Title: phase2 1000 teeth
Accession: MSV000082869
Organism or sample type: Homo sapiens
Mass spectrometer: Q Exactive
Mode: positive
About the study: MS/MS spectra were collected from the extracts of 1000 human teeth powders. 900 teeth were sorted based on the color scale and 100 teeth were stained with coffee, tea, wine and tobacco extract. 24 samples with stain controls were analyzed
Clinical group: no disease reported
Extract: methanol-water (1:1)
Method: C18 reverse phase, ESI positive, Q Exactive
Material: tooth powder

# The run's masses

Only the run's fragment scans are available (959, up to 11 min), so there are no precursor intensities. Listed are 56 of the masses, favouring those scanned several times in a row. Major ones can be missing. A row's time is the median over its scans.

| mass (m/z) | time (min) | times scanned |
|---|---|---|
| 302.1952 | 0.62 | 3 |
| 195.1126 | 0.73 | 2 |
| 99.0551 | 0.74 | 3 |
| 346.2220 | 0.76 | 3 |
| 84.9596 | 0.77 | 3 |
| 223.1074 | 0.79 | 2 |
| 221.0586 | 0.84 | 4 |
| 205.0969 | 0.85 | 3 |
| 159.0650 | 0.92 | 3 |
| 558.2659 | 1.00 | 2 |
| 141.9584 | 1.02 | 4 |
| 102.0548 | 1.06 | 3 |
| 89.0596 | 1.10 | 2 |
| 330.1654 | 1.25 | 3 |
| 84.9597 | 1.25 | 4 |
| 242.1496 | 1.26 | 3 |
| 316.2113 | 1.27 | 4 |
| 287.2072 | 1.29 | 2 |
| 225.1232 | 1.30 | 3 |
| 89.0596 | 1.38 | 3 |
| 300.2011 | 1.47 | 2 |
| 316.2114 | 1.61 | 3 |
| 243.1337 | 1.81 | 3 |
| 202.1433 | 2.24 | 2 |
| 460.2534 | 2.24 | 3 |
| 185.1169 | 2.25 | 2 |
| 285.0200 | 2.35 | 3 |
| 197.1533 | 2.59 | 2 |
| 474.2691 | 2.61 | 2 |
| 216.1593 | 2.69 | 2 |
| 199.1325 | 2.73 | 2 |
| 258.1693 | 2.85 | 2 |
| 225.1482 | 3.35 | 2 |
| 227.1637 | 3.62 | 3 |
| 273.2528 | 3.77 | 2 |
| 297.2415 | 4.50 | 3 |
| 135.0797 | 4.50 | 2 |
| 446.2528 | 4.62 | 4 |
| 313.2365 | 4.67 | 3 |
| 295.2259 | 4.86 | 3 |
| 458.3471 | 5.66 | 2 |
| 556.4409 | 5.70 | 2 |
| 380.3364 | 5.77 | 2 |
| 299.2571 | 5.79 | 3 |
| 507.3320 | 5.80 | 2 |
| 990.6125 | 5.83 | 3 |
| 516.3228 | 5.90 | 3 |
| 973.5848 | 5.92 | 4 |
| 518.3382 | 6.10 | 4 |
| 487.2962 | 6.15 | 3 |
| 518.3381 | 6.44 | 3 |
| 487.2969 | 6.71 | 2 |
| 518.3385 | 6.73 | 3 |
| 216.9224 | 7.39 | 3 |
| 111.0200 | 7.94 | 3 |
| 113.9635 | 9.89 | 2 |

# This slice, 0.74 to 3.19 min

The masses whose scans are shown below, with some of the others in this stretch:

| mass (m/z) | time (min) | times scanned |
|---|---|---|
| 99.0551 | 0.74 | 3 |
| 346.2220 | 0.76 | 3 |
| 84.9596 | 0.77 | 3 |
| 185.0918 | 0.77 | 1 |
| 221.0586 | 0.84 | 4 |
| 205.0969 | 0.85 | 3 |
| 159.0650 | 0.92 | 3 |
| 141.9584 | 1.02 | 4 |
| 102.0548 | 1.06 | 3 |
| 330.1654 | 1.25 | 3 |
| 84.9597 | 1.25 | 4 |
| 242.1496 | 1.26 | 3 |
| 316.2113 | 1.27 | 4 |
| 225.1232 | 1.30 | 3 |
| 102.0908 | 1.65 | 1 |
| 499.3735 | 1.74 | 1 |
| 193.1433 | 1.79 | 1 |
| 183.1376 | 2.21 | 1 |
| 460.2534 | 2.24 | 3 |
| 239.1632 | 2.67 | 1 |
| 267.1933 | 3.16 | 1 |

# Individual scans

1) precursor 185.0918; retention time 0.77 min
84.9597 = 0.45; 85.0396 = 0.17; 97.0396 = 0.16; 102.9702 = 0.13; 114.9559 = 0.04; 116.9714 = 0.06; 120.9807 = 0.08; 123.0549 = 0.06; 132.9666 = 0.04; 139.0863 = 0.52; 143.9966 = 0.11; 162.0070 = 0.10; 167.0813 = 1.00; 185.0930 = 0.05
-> Likely formula C8H12N2O3 ([M+H]+, ion C8H13N2O3+). (p = 0.82).
Ranked candidates for C8H12N2O3 [M+H]+: 5-(2-oxo-1H-imidazol-3-yl)pentanoic acid, O=C(O)CCCCn1cc[nH]c1=O, p=29%; none of these, p=71%
Peaks: 185.0930: C8H13N2O3+ (precursor); 167.0813: C8H11N2O2+ loss of H2O; 139.0863: C7H11N2O+ loss of CH2O2; 123.0549: C6H7N2O+ loss of C2H6O2; 97.0396: C4H5N2O+ loss of C4H8O2; 85.0396: C3H5N2O+

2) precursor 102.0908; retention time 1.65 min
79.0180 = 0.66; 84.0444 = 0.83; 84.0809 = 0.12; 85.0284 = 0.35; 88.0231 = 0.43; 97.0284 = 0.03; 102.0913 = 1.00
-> Ion formula C5H12NO+; adduct and structure open. May be an in-source fragment.

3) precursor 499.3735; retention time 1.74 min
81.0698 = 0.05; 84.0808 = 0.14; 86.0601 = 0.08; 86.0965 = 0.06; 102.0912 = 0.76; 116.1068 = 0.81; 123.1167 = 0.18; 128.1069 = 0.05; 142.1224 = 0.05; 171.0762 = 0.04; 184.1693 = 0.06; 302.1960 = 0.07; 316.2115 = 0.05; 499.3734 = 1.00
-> Ion formula probably C27H51N2O6+. (p = 0.56).
Peaks: 499.3734: C27H51N2O6+ (precursor); 316.2115: C16H30NO5+; 302.1960: C15H28NO5+; 184.1693: C11H22NO+; 171.0762: C7H11N2O3+; 142.1224: C8H16NO+; 128.1069: C7H14NO+; 123.1167: C9H15+; 116.1068: C6H14NO+; 102.0912: C5H12NO+; 86.0965: C5H12N+; 86.0601: C4H8NO+; 84.0808: C5H10N+; 81.0698: C6H9+

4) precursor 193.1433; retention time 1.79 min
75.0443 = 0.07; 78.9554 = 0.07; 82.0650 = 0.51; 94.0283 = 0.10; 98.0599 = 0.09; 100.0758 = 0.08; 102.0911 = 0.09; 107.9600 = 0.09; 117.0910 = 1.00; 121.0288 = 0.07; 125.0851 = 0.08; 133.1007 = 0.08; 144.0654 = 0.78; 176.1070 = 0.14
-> Ion formula probably C9H21O4+.

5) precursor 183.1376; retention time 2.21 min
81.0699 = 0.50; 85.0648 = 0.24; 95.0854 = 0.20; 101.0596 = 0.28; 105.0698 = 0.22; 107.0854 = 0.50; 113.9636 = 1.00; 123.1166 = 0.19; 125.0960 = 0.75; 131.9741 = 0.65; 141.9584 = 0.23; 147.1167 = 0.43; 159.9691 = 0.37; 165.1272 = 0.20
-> Likely formula C11H18O2 ([M+H]+, ion C11H19O2+). (p = 0.85).
Peaks: 165.1272: C11H17O+ loss of H2O; 147.1167: C11H15+ loss of 2 H2O; 125.0960: C8H13O+ loss of C3H6O; 123.1166: C9H15+ loss of C2H4O2; 107.0854: C8H11+ loss of C3H8O2; 105.0698: C8H9+; 101.0596: C5H9O2+ loss of C6H10; 95.0854: C7H11+ loss of C4H8O2; 85.0648: C5H9O+ loss of C6H10O; 81.0699: C6H9+

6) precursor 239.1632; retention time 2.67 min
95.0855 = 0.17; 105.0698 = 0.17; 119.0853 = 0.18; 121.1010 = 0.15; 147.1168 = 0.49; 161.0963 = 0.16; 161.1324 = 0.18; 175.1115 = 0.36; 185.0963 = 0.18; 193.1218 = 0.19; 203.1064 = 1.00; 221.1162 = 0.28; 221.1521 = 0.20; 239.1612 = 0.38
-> Ion formula C14H23O3+; adduct and structure open. (p = 1.00).
Peaks: 239.1612: C14H23O3+ (precursor); 221.1521: C14H21O2+ loss of H2O; 193.1218: C12H17O2+ loss of C2H6O; 175.1115: C12H15O+; 161.1324: C12H17+ loss of C2H6O3; 161.0963: C11H13O+; 147.1168: C11H15+ loss of C3H8O3; 121.1010: C9H13+; 119.0853: C9H11+; 105.0698: C8H9+; 95.0855: C7H11+

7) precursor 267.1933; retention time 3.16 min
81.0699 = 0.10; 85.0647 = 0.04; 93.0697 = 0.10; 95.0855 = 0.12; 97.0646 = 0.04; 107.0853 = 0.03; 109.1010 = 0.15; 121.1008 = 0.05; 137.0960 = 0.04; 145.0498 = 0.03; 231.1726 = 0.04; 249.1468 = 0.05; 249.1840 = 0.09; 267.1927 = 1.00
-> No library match. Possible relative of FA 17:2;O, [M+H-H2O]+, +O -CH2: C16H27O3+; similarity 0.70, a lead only. No confident formula. Neutral losses: H2O to 249.1840, 2 H2O to 231.1726. Low-mass fragments fit 121.1008 C9H13+.

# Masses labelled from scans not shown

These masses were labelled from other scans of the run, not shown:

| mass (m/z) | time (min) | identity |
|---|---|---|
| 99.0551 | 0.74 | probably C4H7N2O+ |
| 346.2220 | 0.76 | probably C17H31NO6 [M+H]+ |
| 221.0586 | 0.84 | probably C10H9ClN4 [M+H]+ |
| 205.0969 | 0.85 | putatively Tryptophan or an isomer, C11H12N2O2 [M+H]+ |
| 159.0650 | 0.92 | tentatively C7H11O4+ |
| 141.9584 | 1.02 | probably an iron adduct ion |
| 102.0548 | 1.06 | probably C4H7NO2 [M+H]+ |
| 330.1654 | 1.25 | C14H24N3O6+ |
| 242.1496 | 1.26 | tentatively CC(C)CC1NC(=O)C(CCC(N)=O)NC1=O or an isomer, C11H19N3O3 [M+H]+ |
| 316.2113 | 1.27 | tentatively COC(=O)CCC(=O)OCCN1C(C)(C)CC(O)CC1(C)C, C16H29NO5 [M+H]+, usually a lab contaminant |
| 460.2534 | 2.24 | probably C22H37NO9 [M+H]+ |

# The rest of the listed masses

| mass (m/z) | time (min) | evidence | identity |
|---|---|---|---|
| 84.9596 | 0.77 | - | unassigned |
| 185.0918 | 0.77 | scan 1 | probably C8H12N2O3 [M+H]+ |
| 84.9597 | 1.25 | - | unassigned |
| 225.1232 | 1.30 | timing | probably [M+H-NH3]+ of the molecule that gives 242.1496 (tentatively CC(C)CC1NC(=O)C(CCC(N)=O)NC1=O or an isomer) |
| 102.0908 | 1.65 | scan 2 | probably C5H12NO+ |
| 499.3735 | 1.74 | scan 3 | tentatively C27H51N2O6+ |
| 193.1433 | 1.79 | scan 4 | tentatively C9H21O4+ |
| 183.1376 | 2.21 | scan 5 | probably C11H18O2 [M+H]+ |
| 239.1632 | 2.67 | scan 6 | C14H23O3+ |
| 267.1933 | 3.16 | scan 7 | unassigned |

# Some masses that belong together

- At 1.26 min, 2 masses probably come from one molecule, tentatively CC(C)CC1NC(=O)C(CCC(N)=O)NC1=O or an isomer (C11H19N3O3): 242.1496 [M+H]+ and 225.1232 [M+H-NH3]+.